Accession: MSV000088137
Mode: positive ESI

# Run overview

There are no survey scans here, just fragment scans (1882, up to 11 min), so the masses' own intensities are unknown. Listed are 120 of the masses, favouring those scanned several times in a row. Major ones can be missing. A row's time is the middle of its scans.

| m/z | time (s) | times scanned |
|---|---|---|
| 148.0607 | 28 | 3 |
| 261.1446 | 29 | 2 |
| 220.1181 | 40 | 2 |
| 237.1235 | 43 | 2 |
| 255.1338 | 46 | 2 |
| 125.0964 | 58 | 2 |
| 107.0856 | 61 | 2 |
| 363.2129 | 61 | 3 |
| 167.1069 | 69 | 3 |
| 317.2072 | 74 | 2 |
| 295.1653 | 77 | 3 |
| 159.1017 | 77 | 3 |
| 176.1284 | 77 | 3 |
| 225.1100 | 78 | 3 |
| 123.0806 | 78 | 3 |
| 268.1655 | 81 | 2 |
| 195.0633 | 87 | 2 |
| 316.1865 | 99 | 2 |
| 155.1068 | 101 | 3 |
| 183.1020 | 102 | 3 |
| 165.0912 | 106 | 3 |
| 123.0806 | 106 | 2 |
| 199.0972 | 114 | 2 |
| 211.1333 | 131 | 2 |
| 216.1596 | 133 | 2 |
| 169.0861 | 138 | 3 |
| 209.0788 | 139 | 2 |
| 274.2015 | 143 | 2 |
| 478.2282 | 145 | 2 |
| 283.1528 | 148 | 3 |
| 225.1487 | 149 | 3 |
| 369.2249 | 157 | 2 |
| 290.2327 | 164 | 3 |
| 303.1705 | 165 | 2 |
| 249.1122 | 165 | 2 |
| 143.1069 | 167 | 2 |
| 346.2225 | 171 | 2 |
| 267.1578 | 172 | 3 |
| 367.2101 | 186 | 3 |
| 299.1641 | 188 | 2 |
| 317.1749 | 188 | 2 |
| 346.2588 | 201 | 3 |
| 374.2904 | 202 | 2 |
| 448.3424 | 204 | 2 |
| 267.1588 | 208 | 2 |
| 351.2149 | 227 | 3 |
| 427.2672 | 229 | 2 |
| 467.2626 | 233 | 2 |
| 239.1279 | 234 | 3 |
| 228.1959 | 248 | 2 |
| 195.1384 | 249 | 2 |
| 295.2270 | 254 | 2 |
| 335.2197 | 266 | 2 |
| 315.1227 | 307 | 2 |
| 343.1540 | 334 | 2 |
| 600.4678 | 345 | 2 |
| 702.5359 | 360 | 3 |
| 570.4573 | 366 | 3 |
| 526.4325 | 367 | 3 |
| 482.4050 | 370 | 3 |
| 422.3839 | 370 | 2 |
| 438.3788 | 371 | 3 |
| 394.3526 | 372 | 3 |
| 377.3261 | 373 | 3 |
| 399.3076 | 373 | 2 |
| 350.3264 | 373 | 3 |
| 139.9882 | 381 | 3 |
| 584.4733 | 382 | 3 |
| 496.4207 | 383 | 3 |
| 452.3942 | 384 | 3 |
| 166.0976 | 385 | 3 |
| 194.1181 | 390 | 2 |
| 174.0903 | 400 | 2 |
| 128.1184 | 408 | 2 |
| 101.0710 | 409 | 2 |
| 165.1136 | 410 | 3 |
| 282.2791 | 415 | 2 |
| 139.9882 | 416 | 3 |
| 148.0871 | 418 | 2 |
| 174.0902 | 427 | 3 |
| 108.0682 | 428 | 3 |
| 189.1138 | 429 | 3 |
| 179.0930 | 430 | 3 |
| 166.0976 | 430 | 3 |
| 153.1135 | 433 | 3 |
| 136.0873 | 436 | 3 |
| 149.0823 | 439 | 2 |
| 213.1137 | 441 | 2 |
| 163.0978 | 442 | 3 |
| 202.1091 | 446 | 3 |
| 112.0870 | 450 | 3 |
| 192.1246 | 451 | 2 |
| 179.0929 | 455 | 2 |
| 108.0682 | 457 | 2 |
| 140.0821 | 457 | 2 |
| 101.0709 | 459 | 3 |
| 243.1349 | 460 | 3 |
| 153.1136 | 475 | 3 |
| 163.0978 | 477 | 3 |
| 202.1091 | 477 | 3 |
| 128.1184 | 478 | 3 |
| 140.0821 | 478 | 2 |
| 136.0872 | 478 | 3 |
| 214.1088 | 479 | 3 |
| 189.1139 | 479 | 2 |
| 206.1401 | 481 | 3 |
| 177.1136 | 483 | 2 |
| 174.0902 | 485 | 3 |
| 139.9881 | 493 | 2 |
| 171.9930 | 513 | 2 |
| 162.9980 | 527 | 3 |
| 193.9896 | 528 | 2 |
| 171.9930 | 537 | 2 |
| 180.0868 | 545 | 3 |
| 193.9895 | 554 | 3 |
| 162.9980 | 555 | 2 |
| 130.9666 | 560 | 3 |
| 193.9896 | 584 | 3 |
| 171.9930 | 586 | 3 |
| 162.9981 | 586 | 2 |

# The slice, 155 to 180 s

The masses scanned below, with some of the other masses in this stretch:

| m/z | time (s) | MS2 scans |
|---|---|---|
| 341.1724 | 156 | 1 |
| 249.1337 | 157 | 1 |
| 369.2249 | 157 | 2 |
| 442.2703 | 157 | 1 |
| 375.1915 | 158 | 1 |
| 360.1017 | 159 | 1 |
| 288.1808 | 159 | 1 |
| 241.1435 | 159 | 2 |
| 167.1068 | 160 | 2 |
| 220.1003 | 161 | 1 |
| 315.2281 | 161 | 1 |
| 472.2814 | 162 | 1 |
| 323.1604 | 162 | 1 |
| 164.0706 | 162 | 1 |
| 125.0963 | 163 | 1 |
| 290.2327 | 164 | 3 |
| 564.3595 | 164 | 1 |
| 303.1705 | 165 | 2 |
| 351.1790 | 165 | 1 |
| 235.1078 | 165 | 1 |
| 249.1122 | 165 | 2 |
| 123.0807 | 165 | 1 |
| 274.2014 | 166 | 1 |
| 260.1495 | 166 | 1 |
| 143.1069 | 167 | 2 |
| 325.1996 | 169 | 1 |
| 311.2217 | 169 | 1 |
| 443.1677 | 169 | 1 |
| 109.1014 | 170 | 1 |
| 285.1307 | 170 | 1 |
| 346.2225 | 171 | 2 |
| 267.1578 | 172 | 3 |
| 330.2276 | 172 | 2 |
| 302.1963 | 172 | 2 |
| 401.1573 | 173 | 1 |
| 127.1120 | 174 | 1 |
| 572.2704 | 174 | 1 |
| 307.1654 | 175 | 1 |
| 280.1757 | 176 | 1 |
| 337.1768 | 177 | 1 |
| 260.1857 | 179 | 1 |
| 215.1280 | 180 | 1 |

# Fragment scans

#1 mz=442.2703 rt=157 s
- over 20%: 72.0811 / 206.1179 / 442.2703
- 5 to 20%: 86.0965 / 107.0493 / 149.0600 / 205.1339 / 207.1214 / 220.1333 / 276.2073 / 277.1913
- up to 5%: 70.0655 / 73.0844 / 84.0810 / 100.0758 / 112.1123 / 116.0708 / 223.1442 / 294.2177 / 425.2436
Likely formula C25H35N3O4 ([M+H]+, ion C25H36N3O4+). Estimated probability 0.97.
Annotated peaks: 72.0811 = C4H10N+; 86.0965 = C5H12N+; 107.0493 = C7H7O+; 149.0600 = C9H9O2+; 205.1339 = C12H17N2O+; 206.1179 = C12H16NO2+; 220.1333 = C13H18NO2+; 276.2073 = C16H26N3O+; 277.1913 = C16H25N2O2+; 442.2703 = precursor
Ranked candidates for C25H35N3O4 [M+H]+: NCCCCN(CCCNC(=O)CCc1ccc(O)cc1)C(=O)CCc1ccc(O)cc1 (in silico): 17%; O=C(CCc1ccc(O)cc1)NCCCCNCCCNC(=O)CCc1ccc(O)cc1 (in silico): 3%; not listed: 80%

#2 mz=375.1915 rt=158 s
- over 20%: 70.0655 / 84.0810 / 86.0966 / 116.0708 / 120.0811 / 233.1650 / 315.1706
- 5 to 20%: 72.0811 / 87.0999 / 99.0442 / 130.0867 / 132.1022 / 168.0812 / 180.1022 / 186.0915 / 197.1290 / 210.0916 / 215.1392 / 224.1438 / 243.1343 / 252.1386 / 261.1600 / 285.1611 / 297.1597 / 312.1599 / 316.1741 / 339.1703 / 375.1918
Likely formula C20H26N2O5 ([M+H]+, ion C20H27N2O5+). This scan alone may not settle the call. Estimated probability 0.83.
Annotated peaks: 70.0655 = C4H8N+; 72.0811 = C4H10N+; 84.0810 = C5H10N+; 86.0966 = C5H12N+; 99.0442 = C5H7O2+; 116.0708 = C5H10NO2+; 120.0811 = C8H10N+; 130.0867 = C6H12NO2+; 132.1022 = C6H14NO2+; 168.0812 = C12H10N+; 180.1022 = C10H14NO2+; 186.0915 = C12H12NO+; 197.1290 = C10H17N2O2+; 210.0916 = C14H12NO+; 215.1392 = C10H19N2O3+; 224.1438 = C16H18N+; 233.1650 = C14H21N2O+; 243.1343 = C11H19N2O4+; 252.1386 = C17H18NO+; 261.1600 = C15H21N2O2+; 285.1611 = C17H21N2O2+; 297.1597 = C18H21N2O2+; 312.1599 = C19H22NO3+; 315.1706 = C18H23N2O3+; 339.1703 = C20H23N2O3+; 375.1918 = precursor

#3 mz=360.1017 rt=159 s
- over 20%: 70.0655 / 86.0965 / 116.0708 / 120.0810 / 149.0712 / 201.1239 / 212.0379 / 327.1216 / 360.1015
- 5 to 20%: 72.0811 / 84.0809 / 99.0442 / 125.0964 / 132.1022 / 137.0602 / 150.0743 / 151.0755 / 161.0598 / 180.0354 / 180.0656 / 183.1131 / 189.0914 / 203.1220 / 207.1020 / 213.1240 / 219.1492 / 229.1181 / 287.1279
[M+H]+ of C17H17N3O4S; probably Omeprazole sulfide 5-carboxylic acid, COc1ccc2nc(SCc3ncc(C(=O)O)c(OC)c3C)[nH]c2c1 or a near isomer. Estimated probability 0.84.
Annotated peaks: 70.0655 = C4H8N+; 72.0811 = C4H10N+; 84.0809 = C5H10N+; 86.0965 = C5H12N+; 99.0442 = C5H7O2+; 116.0708 = C5H10NO2+; 120.0810 = C8H10N+; 125.0964 = C8H13O+; 137.0602 = C8H9O2+; 149.0712 = C8H9N2O+; 161.0598 = C10H9O2+; 180.0656 = C9H10NO3+; 189.0914 = C12H13O2+; 207.1020 = C12H15O3+; 212.0379 = C9H10NO3S+; 327.1216 = C17H17N3O4+•; 360.1015 = precursor
Ranked candidates for C17H17N3O4S [M+H]+: Omeprazole sulfide 5-carboxylic acid, COc1ccc2nc(SCc3ncc(C(=O)O)c(OC)c3C)[nH]c2c1: 44%; not listed: 56%

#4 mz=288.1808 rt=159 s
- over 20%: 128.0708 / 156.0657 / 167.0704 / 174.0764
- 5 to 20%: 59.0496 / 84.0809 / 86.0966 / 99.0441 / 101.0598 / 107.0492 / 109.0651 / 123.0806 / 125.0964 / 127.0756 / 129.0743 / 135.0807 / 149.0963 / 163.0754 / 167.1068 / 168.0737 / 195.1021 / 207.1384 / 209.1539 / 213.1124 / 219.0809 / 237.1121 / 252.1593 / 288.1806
Ion formula C14H26NO5+; adduct and structure open. This scan alone may not settle the call. Estimated probability 0.93.
Annotated peaks: 59.0496 = C3H7O+; 84.0809 = C5H10N+; 86.0966 = C5H12N+; 99.0441 = C5H7O2+; 101.0598 = C5H9O2+; 107.0492 = C7H7O+; 109.0651 = C7H9O+; 123.0806 = C8H11O+; 125.0964 = C8H13O+; 127.0756 = C7H11O2+; 128.0708 = C6H10NO2+; 135.0807 = C9H11O+; 149.0963 = C10H13O+; 156.0657 = C7H10NO3+; 167.1068 = C10H15O2+; 174.0764 = C7H12NO4+; 195.1021 = C11H15O3+; 207.1384 = C13H19O2+; 209.1539 = C13H21O2+; 213.1124 = C11H17O4+; 252.1593 = C14H22NO3+; 288.1806 = precursor
Ranked candidates for C14H25NO5 [M+H]+: CC(C)(C)OC(=O)N1CCCC(C(=O)OCCCO)C1 (in silico): 10%; COCCOC(=O)C1CCCN(C(=O)OC(C)(C)C)C1 (in silico): 5%; not listed: 85%

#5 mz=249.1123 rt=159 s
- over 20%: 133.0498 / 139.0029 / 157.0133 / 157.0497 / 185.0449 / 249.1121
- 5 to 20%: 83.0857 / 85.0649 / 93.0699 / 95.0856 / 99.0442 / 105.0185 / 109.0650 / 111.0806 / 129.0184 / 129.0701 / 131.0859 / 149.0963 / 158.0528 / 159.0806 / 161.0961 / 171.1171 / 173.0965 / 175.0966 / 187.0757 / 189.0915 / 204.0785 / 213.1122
Tentative composition C14H17O4+. Estimated probability 0.81.
Annotated peaks: 83.0857 = C6H11+; 85.0649 = C5H9O+; 93.0699 = C7H9+; 95.0856 = C7H11+; 99.0442 = C5H7O2+; 105.0185 = C3H5O4+; 109.0650 = C7H9O+; 111.0806 = C7H11O+; 129.0184 = C5H5O4+; 129.0701 = C10H9+; 131.0859 = C10H11+; 133.0498 = C5H9O4+; 149.0963 = C10H13O+; 157.0497 = C7H9O4+; 159.0806 = C11H11O+; 161.0961 = C11H13O+; 171.1171 = C13H15+; 173.0965 = C12H13O+; 187.0757 = C12H11O2+; 189.0915 = C12H13O2+; 249.1121 = precursor

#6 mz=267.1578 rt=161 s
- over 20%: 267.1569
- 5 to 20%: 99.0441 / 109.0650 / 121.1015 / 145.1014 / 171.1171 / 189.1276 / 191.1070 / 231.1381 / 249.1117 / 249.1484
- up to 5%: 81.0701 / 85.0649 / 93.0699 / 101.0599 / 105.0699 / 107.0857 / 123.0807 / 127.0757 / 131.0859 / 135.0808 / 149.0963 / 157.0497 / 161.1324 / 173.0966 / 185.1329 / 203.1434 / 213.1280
Losses from the precursor: H2O to 249.1484. By mass alone: 161.1324 C12H17+, 149.0963 C10H13O+, 145.1014 C11H13+, 135.0808 C9H11O+, 131.0859 C10H11+, 127.0757 C7H11O2+, 123.0807 C8H11O+, 121.1015 C9H13+, 109.0650 C7H9O+, 107.0857 C8H11+, 105.0699 C8H9+, 101.0599 C5H9O2+, 99.0441 C5H7O2+, 93.0699 C7H9+, 85.0649 C5H9O+, 81.0701 C6H9+. No formula scored well. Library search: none.

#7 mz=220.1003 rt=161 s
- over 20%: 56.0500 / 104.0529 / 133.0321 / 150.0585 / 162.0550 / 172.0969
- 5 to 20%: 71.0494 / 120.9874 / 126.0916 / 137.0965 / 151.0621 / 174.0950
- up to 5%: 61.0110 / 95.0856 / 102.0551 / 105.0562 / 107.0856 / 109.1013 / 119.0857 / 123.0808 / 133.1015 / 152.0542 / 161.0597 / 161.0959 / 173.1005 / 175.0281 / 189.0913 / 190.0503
Level 3: C9H17NO3S | [M+H]+ | Met-C4:0 or isomer | CCCC(=O)NC(CCSC)C(=O)O.
Annotated peaks: 56.0500 = C3H6N+; 61.0110 = C2H5S+; 71.0494 = C4H7O+; 102.0551 = C4H8NO2+; 104.0529 = C4H10NS+; 123.0808 = C8H11O+; 126.0916 = C7H12NO+; 133.0321 = C5H9O2S+; 150.0585 = C5H12NO2S+; 172.0969 = C8H14NO3+; 174.0950 = C8H16NOS+

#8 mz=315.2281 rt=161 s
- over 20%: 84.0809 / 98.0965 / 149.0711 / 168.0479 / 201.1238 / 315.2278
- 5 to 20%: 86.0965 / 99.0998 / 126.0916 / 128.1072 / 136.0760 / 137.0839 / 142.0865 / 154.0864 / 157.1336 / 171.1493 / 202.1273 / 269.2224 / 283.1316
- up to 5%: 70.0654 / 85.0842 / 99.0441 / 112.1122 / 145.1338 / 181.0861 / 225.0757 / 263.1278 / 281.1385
Ion formula C16H31N2O4+; adduct and structure open. Estimated probability 0.95.
Annotated peaks: 84.0809 = C5H10N+; 86.0965 = C5H12N+; 98.0965 = C6H12N+; 126.0916 = C7H12NO+; 128.1072 = C7H14NO+; 136.0760 = C8H10NO+; 137.0839 = C8H11NO+•; 142.0865 = C7H12NO2+; 145.1338 = C7H17N2O+; 149.0711 = C8H9N2O+; 154.0864 = C8H12NO2+; 157.1336 = C8H17N2O+; 171.1493 = C9H19N2O+; 201.1238 = C9H17N2O3+; 269.2224 = C15H29N2O2+; 315.2278 = precursor

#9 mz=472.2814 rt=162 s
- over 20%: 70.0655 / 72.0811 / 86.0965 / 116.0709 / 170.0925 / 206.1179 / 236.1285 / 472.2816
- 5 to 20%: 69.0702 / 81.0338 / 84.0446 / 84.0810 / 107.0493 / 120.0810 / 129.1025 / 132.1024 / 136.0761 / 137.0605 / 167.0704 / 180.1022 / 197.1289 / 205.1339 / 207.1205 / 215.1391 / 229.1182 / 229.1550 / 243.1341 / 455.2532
Likely formula C26H37N3O5 ([M+H]+, ion C26H38N3O5+). Estimated probability 0.86. Class: Phenols. This scan alone may not settle the call.
Annotated peaks: 69.0702 = C5H9+; 70.0655 = C4H8N+; 72.0811 = C4H10N+; 81.0338 = C5H5O+; 84.0446 = C4H6NO+; 84.0810 = C5H10N+; 86.0965 = C5H12N+; 107.0493 = C7H7O+; 116.0709 = C5H10NO2+; 120.0810 = C8H10N+; 129.1025 = C6H13N2O+; 132.1024 = C6H14NO2+; 136.0761 = C8H10NO+; 137.0605 = C8H9O2+; 167.0704 = C9H11O3+; 170.0925 = C7H12N3O2+; 180.1022 = C10H14NO2+; 197.1289 = C10H17N2O2+; 205.1339 = C12H17N2O+; 206.1179 = C12H16NO2+; 215.1391 = C10H19N2O3+; 229.1182 = C10H17N2O4+; 229.1550 = C11H21N2O3+; 236.1285 = C13H18NO3+; 243.1341 = C11H19N2O4+; 455.2532 = C26H35N2O5+; 472.2816 = precursor
Ranked candidates for C26H37N3O5 [M+H]+: COc1cc(CCC(=O)NCCCN(CCCCN)C(=O)CCc2ccc(O)cc2)ccc1O (in silico): 10%; COc1cc(CCC(=O)N(CCCCN)CCCNC(=O)CCc2ccc(O)cc2)ccc1O (in silico): 4%; not listed: 86%

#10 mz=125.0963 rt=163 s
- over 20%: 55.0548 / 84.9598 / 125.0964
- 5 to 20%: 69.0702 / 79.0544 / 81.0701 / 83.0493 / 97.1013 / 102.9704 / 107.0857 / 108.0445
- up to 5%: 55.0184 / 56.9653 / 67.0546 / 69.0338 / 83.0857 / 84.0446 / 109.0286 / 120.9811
Likely formula C8H12O ([M+H]+, ion C8H13O+). Some main peaks are unassigned, so the spectrum may be mixed.

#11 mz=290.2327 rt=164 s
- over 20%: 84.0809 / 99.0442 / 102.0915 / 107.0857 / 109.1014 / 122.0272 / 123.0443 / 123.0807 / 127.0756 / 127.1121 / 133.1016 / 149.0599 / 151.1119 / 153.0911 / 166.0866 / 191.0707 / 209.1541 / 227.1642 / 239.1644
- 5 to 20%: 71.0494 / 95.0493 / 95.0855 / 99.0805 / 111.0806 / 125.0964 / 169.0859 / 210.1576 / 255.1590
Tentative composition C15H32NO4+. Estimated probability 0.81.
Annotated peaks: 71.0494 = C4H7O+; 95.0493 = C6H7O+; 95.0855 = C7H11+; 99.0442 = C5H7O2+; 99.0805 = C6H11O+; 107.0857 = C8H11+; 109.1014 = C8H13+; 111.0806 = C7H11O+; 123.0443 = C7H7O2+; 123.0807 = C8H11O+; 125.0964 = C8H13O+; 127.0756 = C7H11O2+; 127.1121 = C8H15O+; 133.1016 = C10H13+; 151.1119 = C10H15O+; 153.0911 = C9H13O2+; 209.1541 = C13H21O2+; 227.1642 = C13H23O3+

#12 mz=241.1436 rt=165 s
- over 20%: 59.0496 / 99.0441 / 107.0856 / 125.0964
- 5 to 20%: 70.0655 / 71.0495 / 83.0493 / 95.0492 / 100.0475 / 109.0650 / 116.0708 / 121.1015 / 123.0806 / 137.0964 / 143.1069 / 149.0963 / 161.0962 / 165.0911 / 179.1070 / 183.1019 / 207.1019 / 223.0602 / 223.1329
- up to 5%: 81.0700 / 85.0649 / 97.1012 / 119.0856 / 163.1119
Likely formula C13H20O4 ([M+H]+, ion C13H21O4+). Estimated probability 0.85.
Annotated peaks: 59.0496 = C3H7O+; 71.0495 = C4H7O+; 81.0700 = C6H9+; 83.0493 = C5H7O+; 85.0649 = C5H9O+; 95.0492 = C6H7O+; 97.1012 = C7H13+; 99.0441 = C5H7O2+; 107.0856 = C8H11+; 109.0650 = C7H9O+; 119.0856 = C9H11+; 121.1015 = C9H13+; 123.0806 = C8H11O+; 125.0964 = C8H13O+; 137.0964 = C9H13O+; 143.1069 = C8H15O2+; 149.0963 = C10H13O+; 161.0962 = C11H13O+; 163.1119 = C11H15O+; 165.0911 = C10H13O2+; 179.1070 = C11H15O2+; 183.1019 = C10H15O3+; 207.1019 = C12H15O3+; 223.1329 = C13H19O3+
Ranked candidates for C13H20O4 [M+H]+: 6,6-dimethylundecane-2,5,7,10-tetrone, CC(=O)CCC(=O)C(C)(C)C(=O)CCC(C)=O (in silico): 13%; tridecane-2,5,9,12-tetrone, CC(=O)CCC(=O)CCCC(=O)CCC(C)=O: 8%; CC12CCC3(OO1)C(C)(C)CCC(=O)C3(C)O2: 3%; not listed: 76%

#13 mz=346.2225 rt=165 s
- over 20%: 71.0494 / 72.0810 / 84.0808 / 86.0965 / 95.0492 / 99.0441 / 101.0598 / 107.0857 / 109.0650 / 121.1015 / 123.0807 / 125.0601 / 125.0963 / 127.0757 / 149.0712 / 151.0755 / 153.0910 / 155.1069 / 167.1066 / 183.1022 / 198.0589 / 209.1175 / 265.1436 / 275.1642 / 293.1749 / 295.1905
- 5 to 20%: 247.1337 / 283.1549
Tentative composition C17H32NO6+. Estimated probability 0.81.
Annotated peaks: 71.0494 = C4H7O+; 95.0492 = C6H7O+; 99.0441 = C5H7O2+; 101.0598 = C5H9O2+; 107.0857 = C8H11+; 109.0650 = C7H9O+; 121.1015 = C9H13+; 123.0807 = C8H11O+; 125.0601 = C7H9O2+; 125.0963 = C8H13O+; 127.0757 = C7H11O2+; 151.0755 = C9H11O2+; 153.0910 = C9H13O2+; 155.1069 = C9H15O2+; 167.1066 = C10H15O2+; 183.1022 = C10H15O3+; 247.1337 = C15H19O3+; 265.1436 = C15H21O4+; 275.1642 = C17H23O3+; 283.1549 = C15H23O5+; 293.1749 = C17H25O4+

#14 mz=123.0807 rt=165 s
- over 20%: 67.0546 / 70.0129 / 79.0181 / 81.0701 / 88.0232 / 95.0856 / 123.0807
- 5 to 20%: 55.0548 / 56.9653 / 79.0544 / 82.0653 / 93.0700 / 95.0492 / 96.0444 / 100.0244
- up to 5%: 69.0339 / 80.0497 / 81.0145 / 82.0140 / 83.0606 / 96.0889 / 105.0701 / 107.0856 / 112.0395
Likely formula C8H10O ([M+H]+, ion C8H11O+). Estimated probability 0.85.
Annotated peaks: 55.0548 = C4H7+; 67.0546 = C5H7+; 79.0181 = C5H3O+; 79.0544 = C6H7+; 81.0701 = C6H9+; 93.0700 = C7H9+; 95.0492 = C6H7O+; 95.0856 = C7H11+; 105.0701 = C8H9+; 123.0807 = precursor

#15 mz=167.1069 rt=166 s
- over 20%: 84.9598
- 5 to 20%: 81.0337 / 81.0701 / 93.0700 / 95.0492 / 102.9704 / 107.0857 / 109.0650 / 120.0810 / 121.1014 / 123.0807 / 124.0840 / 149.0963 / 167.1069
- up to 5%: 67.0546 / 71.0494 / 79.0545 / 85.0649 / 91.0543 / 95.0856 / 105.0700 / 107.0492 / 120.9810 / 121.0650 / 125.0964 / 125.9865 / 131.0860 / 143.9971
Likely formula C10H14O2 ([M+H]+, ion C10H15O2+). Some main peaks are unassigned, so the spectrum may be mixed.

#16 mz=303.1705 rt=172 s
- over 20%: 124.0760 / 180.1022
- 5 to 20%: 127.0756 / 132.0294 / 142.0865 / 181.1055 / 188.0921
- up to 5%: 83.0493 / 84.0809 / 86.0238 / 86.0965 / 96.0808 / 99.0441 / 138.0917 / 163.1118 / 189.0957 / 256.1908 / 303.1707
Tentative composition C17H23N2O3+. Estimated probability 0.53.
Annotated peaks: 99.0441 = C5H7O2+; 124.0760 = C7H10NO+; 127.0756 = C7H11O2+; 138.0917 = C8H12NO+; 142.0865 = C7H12NO2+; 180.1022 = C10H14NO2+; 303.1707 = precursor

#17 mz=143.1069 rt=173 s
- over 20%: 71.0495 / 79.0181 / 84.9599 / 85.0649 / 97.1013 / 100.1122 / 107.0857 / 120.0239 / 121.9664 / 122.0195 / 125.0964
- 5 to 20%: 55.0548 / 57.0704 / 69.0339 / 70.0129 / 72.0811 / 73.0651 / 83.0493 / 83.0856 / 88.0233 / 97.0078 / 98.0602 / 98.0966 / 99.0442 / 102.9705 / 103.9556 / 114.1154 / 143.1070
Likely formula C8H14O2 ([M+H]+, ion C8H15O2+). Some main peaks are unassigned, so the spectrum may be mixed.

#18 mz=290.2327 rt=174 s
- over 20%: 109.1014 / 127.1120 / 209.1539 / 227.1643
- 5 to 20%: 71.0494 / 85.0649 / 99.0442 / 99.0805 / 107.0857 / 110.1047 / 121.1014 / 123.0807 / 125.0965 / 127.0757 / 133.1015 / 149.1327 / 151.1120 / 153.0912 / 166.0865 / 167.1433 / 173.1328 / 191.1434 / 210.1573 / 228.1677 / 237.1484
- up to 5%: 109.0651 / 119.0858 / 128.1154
Likely formula C15H28O4 ([M+NH4]+, ion C15H32NO4+). Estimated probability 0.85.
Annotated peaks: 71.0494 = C4H7O+; 85.0649 = C5H9O+; 99.0442 = C5H7O2+; 99.0805 = C6H11O+; 107.0857 = C8H11+; 109.0651 = C7H9O+; 109.1014 = C8H13+; 119.0858 = C9H11+; 121.1014 = C9H13+; 123.0807 = C8H11O+; 125.0965 = C8H13O+; 127.0757 = C7H11O2+; 127.1120 = C8H15O+; 133.1015 = C10H13+; 149.1327 = C11H17+; 151.1120 = C10H15O+; 153.0912 = C9H13O2+; 173.1328 = C13H17+; 191.1434 = C13H19O+; 209.1539 = C13H21O2+; 227.1643 = C13H23O3+

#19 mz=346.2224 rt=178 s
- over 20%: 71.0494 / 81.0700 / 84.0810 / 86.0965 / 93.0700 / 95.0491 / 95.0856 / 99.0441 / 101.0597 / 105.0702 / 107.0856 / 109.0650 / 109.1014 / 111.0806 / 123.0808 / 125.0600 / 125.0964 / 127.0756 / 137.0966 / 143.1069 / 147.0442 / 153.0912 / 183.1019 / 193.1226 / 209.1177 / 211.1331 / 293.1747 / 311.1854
Tentative composition C17H32NO6+. Estimated probability 0.88.
Annotated peaks: 71.0494 = C4H7O+; 81.0700 = C6H9+; 93.0700 = C7H9+; 95.0491 = C6H7O+; 95.0856 = C7H11+; 99.0441 = C5H7O2+; 101.0597 = C5H9O2+; 105.0702 = C8H9+; 107.0856 = C8H11+; 109.0650 = C7H9O+; 109.1014 = C8H13+; 111.0806 = C7H11O+; 123.0808 = C8H11O+; 125.0600 = C7H9O2+; 125.0964 = C8H13O+; 127.0756 = C7H11O2+; 137.0966 = C9H13O+; 143.1069 = C8H15O2+; 147.0442 = C9H7O2+; 153.0912 = C9H13O2+; 183.1019 = C10H15O3+; 211.1331 = C12H19O3+; 293.1747 = C17H25O4+; 311.1854 = C17H27O5+

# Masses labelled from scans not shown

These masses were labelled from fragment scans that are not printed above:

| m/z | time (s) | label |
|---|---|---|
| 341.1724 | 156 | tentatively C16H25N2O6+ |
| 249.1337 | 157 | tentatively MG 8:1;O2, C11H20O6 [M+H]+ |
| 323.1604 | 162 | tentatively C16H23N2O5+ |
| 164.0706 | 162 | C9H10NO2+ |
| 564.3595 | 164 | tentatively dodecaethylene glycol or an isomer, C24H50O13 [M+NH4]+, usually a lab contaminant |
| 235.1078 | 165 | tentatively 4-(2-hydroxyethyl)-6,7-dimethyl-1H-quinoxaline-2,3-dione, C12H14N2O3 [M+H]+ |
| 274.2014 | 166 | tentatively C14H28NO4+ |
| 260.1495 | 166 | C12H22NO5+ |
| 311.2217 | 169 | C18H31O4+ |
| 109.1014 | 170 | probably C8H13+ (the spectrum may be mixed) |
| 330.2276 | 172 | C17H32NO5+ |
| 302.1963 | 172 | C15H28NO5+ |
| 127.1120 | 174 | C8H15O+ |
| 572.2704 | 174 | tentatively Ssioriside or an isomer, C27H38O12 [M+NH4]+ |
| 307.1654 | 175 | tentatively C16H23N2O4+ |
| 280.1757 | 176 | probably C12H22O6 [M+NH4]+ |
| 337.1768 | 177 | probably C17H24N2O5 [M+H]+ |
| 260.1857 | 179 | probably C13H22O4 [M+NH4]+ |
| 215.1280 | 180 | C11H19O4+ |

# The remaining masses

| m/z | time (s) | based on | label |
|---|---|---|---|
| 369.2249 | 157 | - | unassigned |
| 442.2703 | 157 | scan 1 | probably C25H35N3O4 [M+H]+ |
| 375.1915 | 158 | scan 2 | probably C20H26N2O5 [M+H]+ |
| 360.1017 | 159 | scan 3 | likely Omeprazole sulfide 5-carboxylic acid or an isomer, C17H17N3O4S [M+H]+ |
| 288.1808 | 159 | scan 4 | probably C14H26NO5+ |
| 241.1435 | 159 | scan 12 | probably C13H20O4 [M+H]+ |
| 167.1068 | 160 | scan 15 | probably C10H14O2 [M+H]+ (the spectrum may be mixed) |
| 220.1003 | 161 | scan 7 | tentatively Met-C4:0 or an isomer, C9H17NO3S [M+H]+ |
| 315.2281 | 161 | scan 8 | C16H31N2O4+ |
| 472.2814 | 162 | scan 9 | probably C26H37N3O5 [M+H]+ |
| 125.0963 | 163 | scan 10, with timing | probably [M+H-H2O]+ of the molecule that gives 143.1069 (C8H14O2) |
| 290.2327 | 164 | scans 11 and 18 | probably C15H28O4 [M+NH4]+ |
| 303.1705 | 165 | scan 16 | tentatively C17H23N2O3+ |
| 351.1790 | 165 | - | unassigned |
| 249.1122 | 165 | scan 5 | tentatively C14H17O4+ |
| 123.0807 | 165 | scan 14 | probably C8H10O [M+H]+ |
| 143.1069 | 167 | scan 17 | probably C8H14O2 [M+H]+ (the spectrum may be mixed) |
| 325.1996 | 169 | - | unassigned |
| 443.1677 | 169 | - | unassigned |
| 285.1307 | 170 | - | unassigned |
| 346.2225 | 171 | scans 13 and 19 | tentatively C17H32NO6+ |
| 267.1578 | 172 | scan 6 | unassigned |
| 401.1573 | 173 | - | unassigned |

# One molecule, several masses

- At 167 s, 2 masses probably come from one molecule, C8H14O2: 143.1069 [M+H]+ and 125.0963 [M+H-H2O]+.